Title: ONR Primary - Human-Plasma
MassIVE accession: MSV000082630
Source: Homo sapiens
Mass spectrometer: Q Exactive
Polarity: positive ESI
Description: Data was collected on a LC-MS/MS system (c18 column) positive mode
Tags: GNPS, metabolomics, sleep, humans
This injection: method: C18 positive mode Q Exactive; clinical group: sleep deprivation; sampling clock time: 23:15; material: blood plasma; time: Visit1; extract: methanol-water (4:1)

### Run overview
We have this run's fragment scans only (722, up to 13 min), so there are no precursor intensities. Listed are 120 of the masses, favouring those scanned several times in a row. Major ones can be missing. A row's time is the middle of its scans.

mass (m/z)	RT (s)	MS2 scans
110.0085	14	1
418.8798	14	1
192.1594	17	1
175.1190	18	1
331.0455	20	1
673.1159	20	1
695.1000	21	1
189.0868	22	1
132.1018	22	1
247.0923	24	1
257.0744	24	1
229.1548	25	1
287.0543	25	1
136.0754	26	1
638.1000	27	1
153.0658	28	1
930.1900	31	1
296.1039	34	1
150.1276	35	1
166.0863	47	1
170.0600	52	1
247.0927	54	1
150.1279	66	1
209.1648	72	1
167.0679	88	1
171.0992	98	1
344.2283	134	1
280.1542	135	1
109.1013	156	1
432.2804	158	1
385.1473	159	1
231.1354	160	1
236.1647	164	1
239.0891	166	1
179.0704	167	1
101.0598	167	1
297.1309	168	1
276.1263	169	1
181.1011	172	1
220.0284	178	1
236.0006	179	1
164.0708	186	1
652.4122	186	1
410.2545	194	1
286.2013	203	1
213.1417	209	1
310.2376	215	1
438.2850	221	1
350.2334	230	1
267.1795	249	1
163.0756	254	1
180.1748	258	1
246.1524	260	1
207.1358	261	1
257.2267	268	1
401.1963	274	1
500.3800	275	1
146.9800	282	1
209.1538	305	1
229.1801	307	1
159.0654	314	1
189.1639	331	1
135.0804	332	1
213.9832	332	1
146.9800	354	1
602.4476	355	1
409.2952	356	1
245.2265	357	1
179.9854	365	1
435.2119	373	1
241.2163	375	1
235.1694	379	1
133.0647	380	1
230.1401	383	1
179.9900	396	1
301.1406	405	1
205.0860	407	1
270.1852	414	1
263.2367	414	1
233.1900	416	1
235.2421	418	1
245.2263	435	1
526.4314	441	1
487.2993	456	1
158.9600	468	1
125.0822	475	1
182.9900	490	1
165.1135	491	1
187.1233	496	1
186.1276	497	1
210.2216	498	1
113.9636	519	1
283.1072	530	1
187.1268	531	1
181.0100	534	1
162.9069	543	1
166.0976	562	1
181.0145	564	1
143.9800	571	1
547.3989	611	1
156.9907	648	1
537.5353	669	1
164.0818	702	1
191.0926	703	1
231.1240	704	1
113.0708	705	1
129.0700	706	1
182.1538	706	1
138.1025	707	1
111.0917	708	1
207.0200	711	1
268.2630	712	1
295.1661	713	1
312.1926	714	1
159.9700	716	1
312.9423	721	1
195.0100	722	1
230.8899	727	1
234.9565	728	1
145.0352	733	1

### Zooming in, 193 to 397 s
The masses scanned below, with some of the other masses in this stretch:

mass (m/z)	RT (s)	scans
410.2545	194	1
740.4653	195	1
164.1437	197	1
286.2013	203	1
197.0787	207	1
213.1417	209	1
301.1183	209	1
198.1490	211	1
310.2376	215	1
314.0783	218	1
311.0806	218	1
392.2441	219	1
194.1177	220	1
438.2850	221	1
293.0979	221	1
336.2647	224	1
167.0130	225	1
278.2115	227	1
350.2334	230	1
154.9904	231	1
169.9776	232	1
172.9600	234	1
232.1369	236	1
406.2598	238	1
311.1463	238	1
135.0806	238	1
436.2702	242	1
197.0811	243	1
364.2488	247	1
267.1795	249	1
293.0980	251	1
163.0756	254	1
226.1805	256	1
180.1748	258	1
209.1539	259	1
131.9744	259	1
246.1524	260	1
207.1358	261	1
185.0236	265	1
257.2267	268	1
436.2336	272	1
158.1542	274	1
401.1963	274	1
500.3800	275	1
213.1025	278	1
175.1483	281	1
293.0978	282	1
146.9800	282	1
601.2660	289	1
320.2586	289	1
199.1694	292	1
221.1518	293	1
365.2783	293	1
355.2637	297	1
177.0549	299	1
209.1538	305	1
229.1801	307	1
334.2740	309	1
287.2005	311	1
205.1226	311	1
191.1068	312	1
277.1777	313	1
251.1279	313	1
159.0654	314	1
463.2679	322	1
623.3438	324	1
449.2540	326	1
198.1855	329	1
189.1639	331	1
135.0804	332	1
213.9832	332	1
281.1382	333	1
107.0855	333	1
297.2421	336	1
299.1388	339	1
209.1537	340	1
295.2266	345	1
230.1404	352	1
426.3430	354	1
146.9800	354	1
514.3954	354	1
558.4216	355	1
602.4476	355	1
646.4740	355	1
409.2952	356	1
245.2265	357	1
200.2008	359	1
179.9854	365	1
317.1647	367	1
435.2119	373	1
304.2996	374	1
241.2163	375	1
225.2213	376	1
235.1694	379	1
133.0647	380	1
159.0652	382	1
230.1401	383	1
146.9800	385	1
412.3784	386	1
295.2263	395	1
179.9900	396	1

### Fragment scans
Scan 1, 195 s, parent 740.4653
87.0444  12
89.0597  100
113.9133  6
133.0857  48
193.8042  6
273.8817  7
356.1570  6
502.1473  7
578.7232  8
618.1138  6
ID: Fragments with one fitting formula: 133.0857 C6H13O3+, 89.0597 C4H9O2+, 87.0444 C4H7O2+. Commonly read as 133.0857 (polyethylene glycol unit), 89.0597 (polyethylene glycol unit), though other structures fit. No formula scored well. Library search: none.

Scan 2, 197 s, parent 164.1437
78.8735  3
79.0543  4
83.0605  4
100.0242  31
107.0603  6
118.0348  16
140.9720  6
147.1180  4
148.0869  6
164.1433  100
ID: Losses from the precursor: NH3 to 147.1180. Fragments with one fitting formula: 79.0543 C6H7+. No formula scored well. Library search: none.

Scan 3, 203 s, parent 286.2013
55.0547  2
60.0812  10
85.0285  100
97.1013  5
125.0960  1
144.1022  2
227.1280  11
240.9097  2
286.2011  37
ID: The ion is C15H28NO4+.
Peak assignments: 60.0812 C3H10N+; 85.0285 C4H5O2+; 97.1013 C7H13+ (loss of C8H15NO4); 227.1280 C12H19O4+ (loss of C3H9N); 286.2011 C15H28NO4+ (precursor)

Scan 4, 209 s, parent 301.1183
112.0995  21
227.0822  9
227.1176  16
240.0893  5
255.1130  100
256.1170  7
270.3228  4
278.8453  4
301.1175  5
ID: C16H17N2O4+; most likely C16H16N2O4 as [M+H]+. No structure assigned.
Peak assignments: 227.0822 C13H11N2O2+ (loss of C3H6O2); 227.1176 C14H15N2O+ (loss of C2H2O3); 255.1130 C15H15N2O2+ (loss of CH2O2); 301.1175 C16H17N2O4+ (precursor)

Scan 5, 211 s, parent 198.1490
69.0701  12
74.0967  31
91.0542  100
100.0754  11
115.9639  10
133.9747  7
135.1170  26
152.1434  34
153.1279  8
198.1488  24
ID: The ion is C11H20NO2+.
Peak assignments: 69.0701 C5H9+ (loss of C6H11NO2); 74.0967 C4H12N+ (loss of C7H8O2); 91.0542 C7H7+; 100.0754 C5H10NO+ (loss of C6H10O); 135.1170 C10H15+ (loss of CH5NO2); 152.1434 C10H18N+ (loss of CH2O2); 153.1279 C10H17O+ (loss of CH3NO); 198.1488 C11H20NO2+ (precursor)

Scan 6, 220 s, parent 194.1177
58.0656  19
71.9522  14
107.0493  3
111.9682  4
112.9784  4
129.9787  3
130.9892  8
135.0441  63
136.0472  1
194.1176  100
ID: C11H16NO2+; most likely C11H16NO2 as [M]+. No structure assigned.
Peak assignments: 58.0656 C3H8N+ (loss of C8H8O2); 107.0493 C7H7O+ (loss of C4H9NO); 135.0441 C8H7O2+ (loss of C3H9N); 194.1176 C11H16NO2+ (precursor)
Structure candidates for C11H16NO2 [M]+, most likely first: 48% (4-carboxyphenyl)methyl-trimethylazanium, C[N+](C)(C)Cc1ccc(C(=O)O)cc1; 3% (3-carboxyphenyl)methyl-trimethylazanium, C[N+](C)(C)Cc1cccc(C(=O)O)c1; 49% not listed

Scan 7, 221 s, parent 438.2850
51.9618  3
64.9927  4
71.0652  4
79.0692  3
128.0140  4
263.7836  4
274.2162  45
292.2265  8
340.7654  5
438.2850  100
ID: Tentative composition C24H40NO6+.
Peak assignments: 274.2162 C18H28NO+ (loss of C6H12O5); 292.2265 C18H30NO2+ (loss of C6H10O4); 438.2850 C24H40NO6+ (precursor)

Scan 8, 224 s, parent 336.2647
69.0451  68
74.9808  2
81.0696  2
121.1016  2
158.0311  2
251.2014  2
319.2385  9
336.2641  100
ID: C19H34N3O2+; most likely C19H33N3O2 as [M+H]+. No structure assigned.
Peak assignments: 69.0451 C3H5N2+; 319.2385 C19H31N2O2+ (loss of NH3); 336.2641 C19H34N3O2+ (precursor)
Structure candidates for C19H33N3O2 [M+H]+, most likely first: 12% NC(=O)CCCCCCCCCCCCCCC(=O)n1ccnc1 (in silico); 4% 11-amino-4-(1H-pyrrol-2-ylamino)pentadec-2-enoic acid, CCCCC(N)CCCCCCC(C=CC(=O)O)Nc1ccc[nH]1; 84% not listed

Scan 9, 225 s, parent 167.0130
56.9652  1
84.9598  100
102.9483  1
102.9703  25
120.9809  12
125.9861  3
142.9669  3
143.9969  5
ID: Reads as inorganic or metal-containing ion.

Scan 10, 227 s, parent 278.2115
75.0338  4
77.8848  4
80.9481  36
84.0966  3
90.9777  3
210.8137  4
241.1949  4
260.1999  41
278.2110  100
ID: C17H28NO2+; most likely C17H27NO2 as [M+H]+. No structure assigned.
Peak assignments: 260.1999 C17H26NO+ (loss of H2O); 278.2110 C17H28NO2+ (precursor)
Structure candidates for C17H27NO2 [M+H]+, most likely first: 32% Venlafaxine, COc1ccc(C(CN(C)C)C2(O)CCCCC2)cc1; 16% CC1CC(=O)C23CCCN(C)CCC=C2C(O)CC3C1; 5% CC1CC2CC(=O)C3CCCN4CCCCC23C4(O)C1; 4% CC1CC(O)C23CCCN4CCCC2(C4)C(=O)CC3C1 (in silico); 43% not listed

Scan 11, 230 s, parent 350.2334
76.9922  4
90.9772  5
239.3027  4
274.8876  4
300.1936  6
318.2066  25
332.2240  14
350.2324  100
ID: The ion is C20H32NO4+. This scan alone may not settle the call.

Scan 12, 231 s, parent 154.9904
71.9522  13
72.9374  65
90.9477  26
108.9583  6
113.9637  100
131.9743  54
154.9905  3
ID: Reads as inorganic or metal-containing ion.

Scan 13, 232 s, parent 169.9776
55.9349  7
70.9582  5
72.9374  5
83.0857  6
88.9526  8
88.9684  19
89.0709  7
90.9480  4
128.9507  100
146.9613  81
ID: Reads as inorganic or metal-containing ion.

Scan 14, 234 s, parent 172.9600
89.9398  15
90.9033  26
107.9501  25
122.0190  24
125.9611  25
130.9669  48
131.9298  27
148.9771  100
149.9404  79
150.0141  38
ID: Reads as inorganic or metal-containing ion.

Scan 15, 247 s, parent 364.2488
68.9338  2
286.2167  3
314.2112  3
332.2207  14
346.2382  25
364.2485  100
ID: C21H34NO4+; most likely C21H33NO4 as [M+H]+. No structure assigned.
Peak assignments: 286.2167 C19H28NO+ (loss of C2H6O3); 314.2112 C20H28NO2+; 346.2382 C21H32NO3+ (loss of H2O); 364.2485 C21H34NO4+ (precursor)
Structure candidates for C21H33NO4 [M+H]+, most likely first: 6% CCN1CC2CCC(OC)C34C2CC(C13)C1(O)CC(O)C2CC4C1C2O (in silico); 5% COC1CC2(O)C3CC4C5(C)CCC(O)C4(C4CC1C(O)C42)C3N(C)C5 (in silico); 89% not listed

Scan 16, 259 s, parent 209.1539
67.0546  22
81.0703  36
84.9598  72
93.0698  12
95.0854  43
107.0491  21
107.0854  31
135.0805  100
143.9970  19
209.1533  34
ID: The ion is C13H21O2+.
Peak assignments: 67.0546 C5H7+ (loss of C8H14O2); 81.0703 C6H9+ (loss of C7H12O2); 93.0698 C7H9+ (loss of C6H12O2); 95.0854 C7H11+ (loss of C6H10O2); 107.0491 C7H7O+ (loss of C6H14O); 107.0854 C8H11+ (loss of C5H10O2); 135.0805 C9H11O+ (loss of C4H10O); 209.1533 C13H21O2+ (precursor)

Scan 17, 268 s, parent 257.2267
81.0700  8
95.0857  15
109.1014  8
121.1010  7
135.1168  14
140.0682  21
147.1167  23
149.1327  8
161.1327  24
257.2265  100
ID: The ion is C19H29+.
Peak assignments: 81.0700 C6H9+ (loss of C13H20); 95.0857 C7H11+ (loss of C12H18); 109.1014 C8H13+ (loss of C11H16); 121.1010 C9H13+ (loss of C10H16); 135.1168 C10H15+ (loss of C9H14); 147.1167 C11H15+ (loss of C8H14); 149.1327 C11H17+ (loss of C8H12); 161.1327 C12H17+ (loss of C7H12); 257.2265 C19H29+ (precursor)
Structure candidates, most likely first: 16% Androstane-3,17-diol, CC12CCC3C(CCC4CC(O)CCC43C)C1CCC2O as [M+H-2H2O]+; 9% CC12CCCC1C1CC=C3CC(O)CCC3(C)C1CC2 as [M+H-H2O]+; 9% CC12CCCC=C1CCC1C2CCC2(C)C(O)CCC12 as [M+H-H2O]+; 66% not listed

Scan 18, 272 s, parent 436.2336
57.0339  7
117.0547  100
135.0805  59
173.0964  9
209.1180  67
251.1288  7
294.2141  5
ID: C23H34NO7+; most likely C23H30O7 as [M+NH4]+. No structure assigned.
Peak assignments: 57.0339 C3H5O+; 117.0547 C5H9O3+; 135.0805 C9H11O+; 173.0964 C12H13O+; 209.1180 C12H17O3+
Structure candidates for C23H30O7 [M+NH4]+, most likely first: 20% CC(=O)OCC(O)COc1ccc(C(C)(C)c2ccc(OCC(O)CO)cc2)cc1 (in silico); 4% CC(=O)OC(CO)COc1ccc(C(C)(C)c2ccc(OCC(O)CO)cc2)cc1 (in silico); 76% not listed

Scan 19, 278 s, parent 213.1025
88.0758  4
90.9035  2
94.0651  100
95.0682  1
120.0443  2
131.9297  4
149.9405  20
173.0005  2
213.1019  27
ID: 1,3-Diphenylurea, O=C(Nc1ccccc1)Nc1ccccc1; C13H12N2O, [M+H]+. No standard was run.
Peak assignments: 94.0651 C6H8N+ from *Nc1ccccc1; 213.1019 C13H13N2O+ (precursor)
Structure candidates for C13H12N2O [M+H]+, most likely first: 100% 1,3-Diphenylurea, O=C(Nc1ccccc1)Nc1ccccc1; 0% not listed

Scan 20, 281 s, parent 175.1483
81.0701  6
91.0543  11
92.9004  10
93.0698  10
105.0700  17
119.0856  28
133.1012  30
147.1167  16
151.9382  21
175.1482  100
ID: The ion is C13H19+.
Peak assignments: 81.0701 C6H9+ (loss of C7H10); 91.0543 C7H7+ (loss of C6H12); 93.0698 C7H9+ (loss of C6H10); 105.0700 C8H9+ (loss of C5H10); 119.0856 C9H11+ (loss of C4H8); 133.1012 C10H13+ (loss of C3H6); 147.1167 C11H15+ (loss of C2H4); 175.1482 C13H19+ (precursor)

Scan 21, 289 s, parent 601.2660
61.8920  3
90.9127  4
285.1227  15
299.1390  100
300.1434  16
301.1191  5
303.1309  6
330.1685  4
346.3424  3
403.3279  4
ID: C33H37N4O7+; most likely C33H36N4O7 as [M+H]+. No structure assigned.
Peak assignments: 285.1227 C16H17N2O3+; 299.1390 C17H19N2O3+; 301.1191 C16H17N2O4+

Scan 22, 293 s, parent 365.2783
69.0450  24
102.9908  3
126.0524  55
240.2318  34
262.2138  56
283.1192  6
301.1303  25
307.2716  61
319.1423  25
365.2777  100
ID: Lauramidopropyl betaine, CCCCCCCCCCCC(=O)NCCC[N+](C)(C)CC(=O)[O-] or a close isomer (C19H38N2O3, [M+Na]+).
Peak assignments: 69.0450 C3H5N2+; 126.0524 C4H9NNaO2+; 240.2318 C15H30NO+ (loss of C4H8NNaO2); 262.2138 C15H29NNaO+ (loss of C4H9NO2); 307.2716 C17H36N2NaO+ (loss of C2H2O2); 365.2777 C19H38N2NaO3+ (precursor)

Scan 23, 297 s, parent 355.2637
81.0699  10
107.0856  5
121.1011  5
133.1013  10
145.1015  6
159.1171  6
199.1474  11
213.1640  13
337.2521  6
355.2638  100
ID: The ion is C24H35O2+.
Peak assignments: 81.0699 C6H9+; 107.0856 C8H11+; 121.1011 C9H13+; 133.1013 C10H13+; 145.1015 C11H13+; 159.1171 C12H15+ (loss of C12H20O2); 199.1474 C15H19+ (loss of C9H16O2); 213.1640 C16H21+ (loss of C8H14O2); 337.2521 C24H33O+ (loss of H2O); 355.2638 C24H35O2+ (precursor)

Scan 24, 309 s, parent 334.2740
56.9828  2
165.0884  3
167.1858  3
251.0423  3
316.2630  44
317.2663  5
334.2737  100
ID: The ion is C21H36NO2+.
Peak assignments: 316.2630 C21H34NO+ (loss of H2O); 334.2737 C21H36NO2+ (precursor)
Structure candidates for C21H35NO2 [M+H]+, most likely first: 7% Preubetain H, CC(O)CCCCCCCC1CC(O)C(Cc2ccccc2)N1C; 5% CC(O)C1CCC2C3CCC4N(C)C(=O)CCC4(C)C3CCC12C; 3% Preubetain I, CCC(O)CCCCCCC1CC(O)C(Cc2ccccc2)N1C; 85% not listed

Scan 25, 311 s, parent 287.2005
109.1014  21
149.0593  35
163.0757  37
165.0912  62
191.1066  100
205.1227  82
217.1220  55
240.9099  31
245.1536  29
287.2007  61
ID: The ion is C19H27O2+.
Peak assignments: 109.1014 C8H13+ (loss of C11H14O2); 149.0593 C9H9O2+ (loss of C10H18); 163.0757 C10H11O2+ (loss of C9H16); 165.0912 C10H13O2+ (loss of C9H14); 191.1066 C12H15O2+ (loss of C7H12); 205.1227 C13H17O2+ (loss of C6H10); 217.1220 C14H17O2+ (loss of C5H10); 245.1536 C16H21O2+ (loss of C3H6); 287.2007 C19H27O2+ (precursor)

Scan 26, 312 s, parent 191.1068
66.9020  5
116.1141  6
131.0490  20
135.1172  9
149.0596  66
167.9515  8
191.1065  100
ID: The ion is C12H15O2+.
Peak assignments: 131.0490 C9H7O+ (loss of C3H8O); 135.1172 C10H15+ (loss of C2O2); 149.0596 C9H9O2+ (loss of C3H6); 191.1065 C12H15O2+ (precursor)
Structure candidates for C12H14O2 [M+H]+, most likely first: 45% Propyl cinnamate, CCCOC(=O)C=Cc1ccccc1; 20% Isopropyl cinnamate, CC(C)OC(=O)C=Cc1ccccc1; 35% not listed

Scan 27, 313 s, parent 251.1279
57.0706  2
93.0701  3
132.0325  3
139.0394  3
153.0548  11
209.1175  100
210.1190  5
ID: The ion is C14H19O4+.
Peak assignments: 153.0548 C8H9O3+ (loss of C6H10O); 209.1175 C12H17O3+ (loss of C2H2O)
Structure candidates, most likely first: 12% CCCCCc1oc(CCC(=O)O)c(C(=O)O)c1C as [M+H-H2O]+; 10% (7-methoxy-2,2-dimethyl-3,4-dihydrochromen-6-yl) acetate, COc1cc2c(cc1OC(C)=O)CCC(C)(C)O2 as [M+H]+; 78% not listed

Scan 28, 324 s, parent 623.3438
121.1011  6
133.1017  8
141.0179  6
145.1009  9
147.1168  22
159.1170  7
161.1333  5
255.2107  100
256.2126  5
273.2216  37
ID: C33H51O11+; most likely C33H50O11 as [M+H]+. No structure assigned.
Peak assignments: 121.1011 C9H13+; 133.1017 C10H13+; 141.0179 C6H5O4+; 145.1009 C11H13+; 147.1168 C11H15+; 159.1170 C12H15+; 161.1333 C12H17+; 255.2107 C19H27+; 273.2216 C19H29O+
Structure candidates for C33H50O11 [M+H]+, most likely first: 14% CC1C2C(CC3C4CCC5CC(OC6OC(C(=O)O)C(O)C(O)C6O)CCC5(C)C4CCC32C)OC12CCC(C(=O)O)CO2 (in silico); 86% not listed

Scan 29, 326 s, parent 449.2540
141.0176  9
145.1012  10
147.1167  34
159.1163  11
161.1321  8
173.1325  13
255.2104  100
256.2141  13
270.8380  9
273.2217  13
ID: The ion is C25H37O7+. Class: Steroids and steroid derivatives.
Peak assignments: 141.0176 C6H5O4+; 145.1012 C11H13+; 147.1167 C11H15+; 159.1163 C12H15+; 161.1321 C12H17+; 173.1325 C13H17+; 255.2104 C19H27+ (loss of C6H10O7); 273.2217 C19H29O+ (loss of C6H8O6)

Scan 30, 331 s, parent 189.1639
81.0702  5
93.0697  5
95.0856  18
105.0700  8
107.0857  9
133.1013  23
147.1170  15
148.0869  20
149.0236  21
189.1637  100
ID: The ion is C14H21+.
Peak assignments: 81.0702 C6H9+ (loss of C8H12); 93.0697 C7H9+ (loss of C7H12); 95.0856 C7H11+ (loss of C7H10); 105.0700 C8H9+ (loss of C6H12); 107.0857 C8H11+ (loss of C6H10); 133.1013 C10H13+ (loss of C4H8); 147.1170 C11H15+ (loss of C3H6); 189.1637 C14H21+ (precursor)

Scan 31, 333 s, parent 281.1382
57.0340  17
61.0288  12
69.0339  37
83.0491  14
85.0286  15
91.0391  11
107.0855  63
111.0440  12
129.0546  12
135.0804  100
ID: The ion is C15H21O5+.
Peak assignments: 57.0340 C3H5O+; 61.0288 C2H5O2+; 69.0339 C4H5O+; 83.0491 C5H7O+ (loss of C10H14O4); 85.0286 C4H5O2+ (loss of C11H16O3); 91.0391 C3H7O3+ (loss of C12H14O2); 107.0855 C8H11+ (loss of C7H10O5); 111.0440 C6H7O2+ (loss of C9H14O3); 129.0546 C6H9O3+ (loss of C9H12O2); 135.0804 C9H11O+ (loss of C6H10O4)
Structure candidates for C15H22O6 [M+H-H2O]+, most likely first: 27% Cc1ccc(C2OC(CO)C(O)C(C(O)CO)O2)cc1C; 9% Cc1ccc(C2OCC(O)C(C(O)C(O)CO)O2)cc1C; 7% Cc1ccc(C2OCC(O)C(C(O)C(O)CO)O2)c(C)c1; 57% not listed

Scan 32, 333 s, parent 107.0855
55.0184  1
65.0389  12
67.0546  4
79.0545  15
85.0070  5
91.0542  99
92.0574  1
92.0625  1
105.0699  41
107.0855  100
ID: The ion is C8H11+.
Peak assignments: 65.0389 C5H5+ (loss of C3H6); 79.0545 C6H7+ (loss of C2H4); 91.0542 C7H7+ (loss of CH4); 107.0855 C8H11+ (precursor)

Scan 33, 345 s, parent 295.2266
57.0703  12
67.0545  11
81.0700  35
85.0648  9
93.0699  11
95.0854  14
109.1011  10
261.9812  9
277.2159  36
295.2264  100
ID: The ion is C18H31O3+.
Peak assignments: 57.0703 C4H9+; 67.0545 C5H7+; 81.0700 C6H9+; 85.0648 C5H9O+; 93.0699 C7H9+; 95.0854 C7H11+; 109.1011 C8H13+ (loss of C10H18O3); 277.2159 C18H29O2+ (loss of H2O); 295.2264 C18H31O3+ (precursor)

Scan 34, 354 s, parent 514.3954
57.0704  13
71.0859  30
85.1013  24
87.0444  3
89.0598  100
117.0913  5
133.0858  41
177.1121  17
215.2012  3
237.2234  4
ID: C25H56NO9+; most likely C25H52O9 as [M+NH4]+. No structure assigned.
Peak assignments: 57.0704 C4H9+; 71.0859 C5H11+; 85.1013 C6H13+; 89.0598 C4H9O2+; 117.0913 C6H13O2+; 133.0858 C6H13O3+; 177.1121 C8H17O4+
Structure candidates for C25H52O9 [M+NH4]+, most likely first: 46% CCCCCCCCCOCCOCCOCCOCCOCCOCCOCCOCCO; 3% CC(C)CCCCCCOCCOCCOCCOCCOCCOCCOCCOCCO (in silico); 51% not listed

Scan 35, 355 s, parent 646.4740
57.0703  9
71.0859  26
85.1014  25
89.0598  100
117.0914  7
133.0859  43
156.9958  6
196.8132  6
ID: C31H68NO12+; most likely C31H64O12 as [M+NH4]+. No structure assigned.
Peak assignments: 57.0703 C4H9+; 71.0859 C5H11+; 85.1014 C6H13+; 89.0598 C4H9O2+; 117.0914 C6H13O2+; 133.0859 C6H13O3+
Structure candidates for C31H64O12 [M+NH4]+, most likely first: 46% CCCCCCCCCOCCOCCOCCOCCOCCOCCOCCOCCOCCOCCOCCO; 54% not listed

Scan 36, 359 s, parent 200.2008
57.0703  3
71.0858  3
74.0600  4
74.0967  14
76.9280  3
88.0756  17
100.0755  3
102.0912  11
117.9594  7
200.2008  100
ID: C12H26NO+; most likely C12H25NO as [M+H]+. No structure assigned.
Peak assignments: 57.0703 C4H9+ (loss of C8H17NO); 71.0858 C5H11+ (loss of C7H15NO); 74.0600 C3H8NO+ (loss of C9H18); 74.0967 C4H12N+ (loss of C8H14O); 88.0756 C4H10NO+ (loss of C8H16); 100.0755 C5H10NO+ (loss of C7H16); 102.0912 C5H12NO+ (loss of C7H14); 200.2008 C12H26NO+ (precursor)
Structure candidates for C12H25NO [M+H]+, most likely first: 9% N,N-diethyloctanamide, CCCCCCCC(=O)N(CC)CC; 7% Dodecanamide, CCCCCCCCCCCC(N)=O; 84% not listed

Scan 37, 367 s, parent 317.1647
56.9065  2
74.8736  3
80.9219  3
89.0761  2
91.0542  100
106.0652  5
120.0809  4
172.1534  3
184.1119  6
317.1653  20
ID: C21H21N2O+; most likely C21H20N2O as [M+H]+. No structure assigned.
Peak assignments: 91.0542 C7H7+; 106.0652 C7H8N+; 120.0809 C8H10N+ (loss of C13H11NO); 184.1119 C13H14N+ (loss of C8H7NO); 317.1653 C21H21N2O+ (precursor)
Structure candidates for C21H20N2O [M+H]+, most likely first: 48% N,N-dibenzyl-N'-phenylurea, O=C(Nc1ccccc1)N(Cc1ccccc1)Cc1ccccc1; 3% O=C(NCc1ccccc1)N(Cc1ccccc1)c1ccccc1; 49% not listed

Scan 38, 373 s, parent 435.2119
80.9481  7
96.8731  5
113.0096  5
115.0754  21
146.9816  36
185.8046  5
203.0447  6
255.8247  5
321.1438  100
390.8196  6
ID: C18H37NaO8P+; most likely C18H37O8P as [M+Na]+. No structure assigned. Class: Organic phosphoric acids and derivatives.
Peak assignments: 115.0754 C6H11O2+; 146.9816 C2H5NaO4P+; 203.0447 C6H13NaO4P+; 321.1438 C12H27NaO6P+ (loss of C6H10O2)
Structure candidates for C18H37O8P [M+Na]+, most likely first: 11% bis(2-butoxyethyl) 2-(4-oxobutoxy)ethyl phosphate, CCCCOCCOP(=O)(OCCOCCCC)OCCOCCCC=O; 8% CCCCOCCOP(=O)(OCCOCCCC)OCCOC(=O)CCC (in silico); 3% CCCCOCCOP(=O)(OCCOCCCC)OCCOC(=O)C(C)C (in silico); 78% not listed

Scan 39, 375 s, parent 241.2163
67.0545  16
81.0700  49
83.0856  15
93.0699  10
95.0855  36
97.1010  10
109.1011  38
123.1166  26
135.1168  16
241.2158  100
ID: The ion is C15H29O2+.
Peak assignments: 67.0545 C5H7+ (loss of C10H22O2); 81.0700 C6H9+ (loss of C9H20O2); 83.0856 C6H11+ (loss of C9H18O2); 93.0699 C7H9+; 95.0855 C7H11+ (loss of C8H18O2); 97.1010 C7H13+ (loss of C8H16O2); 109.1011 C8H13+ (loss of C7H16O2); 123.1166 C9H15+ (loss of C6H14O2); 241.2158 C15H29O2+ (precursor)

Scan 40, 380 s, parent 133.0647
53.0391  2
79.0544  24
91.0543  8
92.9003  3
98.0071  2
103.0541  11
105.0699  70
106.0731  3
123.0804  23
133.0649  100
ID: The ion is C9H9O+.
Peak assignments: 79.0544 C6H7+ (loss of C3H2O); 91.0543 C7H7+ (loss of C2H2O); 103.0541 C8H7+ (loss of CH2O); 105.0699 C8H9+ (loss of CO); 133.0649 C9H9O+ (precursor)

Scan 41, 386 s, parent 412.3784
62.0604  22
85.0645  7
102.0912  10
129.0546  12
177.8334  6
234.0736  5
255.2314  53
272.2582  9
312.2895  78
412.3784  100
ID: C25H50NO3+; most likely C25H49NO3 as [M+H]+. No structure assigned.
Peak assignments: 62.0604 C2H8NO+; 85.0645 C5H9O+; 102.0912 C5H12NO+; 129.0546 C6H9O3+; 255.2314 C16H31O2+ (loss of C9H19NO); 272.2582 C16H34NO2+ (loss of C9H16O); 312.2895 C19H38NO2+ (loss of C6H12O); 412.3784 C25H50NO3+ (precursor)
Structure candidates for C25H49NO3 [M+H]+, most likely first: 18% CCCCCCCCCCCCCC(=O)OCCN1C(C)(C)CC(O)CC1(C)C (in silico); 82% not listed

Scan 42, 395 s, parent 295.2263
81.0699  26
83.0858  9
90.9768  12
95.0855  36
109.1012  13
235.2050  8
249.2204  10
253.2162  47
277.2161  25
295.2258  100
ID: The ion is C18H31O3+.
Peak assignments: 81.0699 C6H9+; 83.0858 C6H11+; 95.0855 C7H11+; 109.1012 C8H13+ (loss of C10H18O3); 235.2050 C16H27O+ (loss of C2H4O2); 249.2204 C17H29O+ (loss of CH2O2); 253.2162 C16H29O2+ (loss of C2H2O); 277.2161 C18H29O2+ (loss of H2O); 295.2258 C18H31O3+ (precursor)

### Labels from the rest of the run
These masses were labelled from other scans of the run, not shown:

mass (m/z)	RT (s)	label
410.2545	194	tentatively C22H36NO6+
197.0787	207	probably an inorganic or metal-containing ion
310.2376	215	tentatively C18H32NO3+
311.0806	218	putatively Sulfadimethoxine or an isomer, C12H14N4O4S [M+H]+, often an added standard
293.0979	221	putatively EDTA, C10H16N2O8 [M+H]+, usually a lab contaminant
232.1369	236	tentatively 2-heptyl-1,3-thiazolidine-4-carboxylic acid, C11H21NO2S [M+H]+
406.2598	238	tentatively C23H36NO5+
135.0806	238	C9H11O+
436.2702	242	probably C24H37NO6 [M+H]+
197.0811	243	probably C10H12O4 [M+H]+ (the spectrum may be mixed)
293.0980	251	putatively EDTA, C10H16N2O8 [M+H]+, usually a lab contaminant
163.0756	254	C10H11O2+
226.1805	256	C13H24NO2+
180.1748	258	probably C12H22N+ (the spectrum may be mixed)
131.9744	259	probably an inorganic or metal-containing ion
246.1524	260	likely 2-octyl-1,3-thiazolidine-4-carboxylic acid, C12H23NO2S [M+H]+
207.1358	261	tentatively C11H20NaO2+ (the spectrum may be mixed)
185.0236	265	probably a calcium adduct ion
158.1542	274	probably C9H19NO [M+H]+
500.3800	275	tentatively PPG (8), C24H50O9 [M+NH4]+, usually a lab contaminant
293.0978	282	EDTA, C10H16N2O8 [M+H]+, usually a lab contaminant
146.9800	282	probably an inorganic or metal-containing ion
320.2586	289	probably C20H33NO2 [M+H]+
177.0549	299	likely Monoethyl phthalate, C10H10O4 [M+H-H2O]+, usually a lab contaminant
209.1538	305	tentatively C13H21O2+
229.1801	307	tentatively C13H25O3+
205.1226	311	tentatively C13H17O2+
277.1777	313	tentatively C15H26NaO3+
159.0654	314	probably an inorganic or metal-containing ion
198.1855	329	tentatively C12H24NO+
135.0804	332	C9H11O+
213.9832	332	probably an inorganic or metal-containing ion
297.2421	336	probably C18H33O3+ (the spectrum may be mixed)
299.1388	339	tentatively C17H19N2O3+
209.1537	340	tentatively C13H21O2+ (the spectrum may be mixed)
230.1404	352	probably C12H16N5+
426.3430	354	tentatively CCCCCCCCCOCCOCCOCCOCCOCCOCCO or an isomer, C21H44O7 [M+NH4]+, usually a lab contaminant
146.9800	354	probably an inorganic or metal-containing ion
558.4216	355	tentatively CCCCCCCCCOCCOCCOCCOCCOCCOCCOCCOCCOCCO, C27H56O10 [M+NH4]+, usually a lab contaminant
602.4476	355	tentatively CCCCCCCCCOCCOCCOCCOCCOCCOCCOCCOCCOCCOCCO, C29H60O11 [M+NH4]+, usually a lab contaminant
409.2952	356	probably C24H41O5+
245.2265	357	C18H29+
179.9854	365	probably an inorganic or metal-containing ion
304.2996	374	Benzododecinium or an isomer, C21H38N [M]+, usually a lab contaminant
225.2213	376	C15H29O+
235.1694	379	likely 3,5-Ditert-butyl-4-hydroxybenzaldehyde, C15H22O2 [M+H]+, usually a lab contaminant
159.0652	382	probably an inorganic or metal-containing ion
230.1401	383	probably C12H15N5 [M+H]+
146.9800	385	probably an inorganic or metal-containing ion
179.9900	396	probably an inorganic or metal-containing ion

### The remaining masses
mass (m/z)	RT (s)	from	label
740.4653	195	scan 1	no label
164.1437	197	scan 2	no label
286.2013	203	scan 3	C15H28NO4+
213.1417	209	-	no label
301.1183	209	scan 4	probably C16H16N2O4 [M+H]+
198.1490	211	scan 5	C11H20NO2+
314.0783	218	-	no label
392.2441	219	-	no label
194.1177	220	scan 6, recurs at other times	probably C11H16NO2 [M]+ (perhaps background, or a peak's tail)
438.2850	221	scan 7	tentatively C24H40NO6+
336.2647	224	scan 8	probably C19H33N3O2 [M+H]+
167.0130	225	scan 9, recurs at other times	probably an inorganic or metal-containing ion (perhaps background, or a peak's tail)
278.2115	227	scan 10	probably C17H27NO2 [M+H]+
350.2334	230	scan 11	probably C20H32NO4+
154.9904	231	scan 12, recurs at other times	probably an inorganic or metal-containing ion (perhaps background, or a peak's tail)
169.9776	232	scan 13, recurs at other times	probably an inorganic or metal-containing ion (perhaps background, or a peak's tail)
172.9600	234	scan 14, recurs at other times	probably an inorganic or metal-containing ion (perhaps background, or a peak's tail)
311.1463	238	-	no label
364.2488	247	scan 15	probably C21H33NO4 [M+H]+
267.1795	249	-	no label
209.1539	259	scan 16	C13H21O2+
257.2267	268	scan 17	C19H29+
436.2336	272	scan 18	probably C23H30O7 [M+NH4]+
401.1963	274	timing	probably [M+H-H2O]+ of the molecule that gives 436.2336 (C23H30O7)
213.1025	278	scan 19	1,3-Diphenylurea, C13H12N2O [M+H]+, usually a lab contaminant
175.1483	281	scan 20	C13H19+
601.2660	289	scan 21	probably C33H36N4O7 [M+H]+
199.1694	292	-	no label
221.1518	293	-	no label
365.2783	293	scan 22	Lauramidopropyl betaine or an isomer, C19H38N2O3 [M+Na]+, usually a lab contaminant
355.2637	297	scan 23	C24H35O2+
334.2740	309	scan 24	C21H36NO2+
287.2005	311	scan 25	C19H27O2+
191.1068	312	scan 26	C12H15O2+
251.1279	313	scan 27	C14H19O4+
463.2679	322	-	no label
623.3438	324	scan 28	probably C33H50O11 [M+H]+
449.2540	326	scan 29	C25H37O7+
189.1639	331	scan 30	C14H21+
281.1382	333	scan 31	C15H21O5+
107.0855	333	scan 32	C8H11+
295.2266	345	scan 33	C18H31O3+
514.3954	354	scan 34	probably C25H52O9 [M+NH4]+, in a PEG-type series, so probably a contaminant
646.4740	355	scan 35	probably C31H64O12 [M+NH4]+, in a PEG-type series, so probably a contaminant
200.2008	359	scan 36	probably C12H25NO [M+H]+
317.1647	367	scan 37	probably C21H20N2O [M+H]+
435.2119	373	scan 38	probably C18H37O8P [M+Na]+
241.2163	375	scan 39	C15H29O2+
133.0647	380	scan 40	C9H9O+
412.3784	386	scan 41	probably C25H49NO3 [M+H]+
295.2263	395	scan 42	C18H31O3+

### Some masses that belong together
- At 272 s, 2 masses probably come from one molecule, C23H30O7: 436.2336 [M+NH4]+ and 401.1963 [M+H-H2O]+.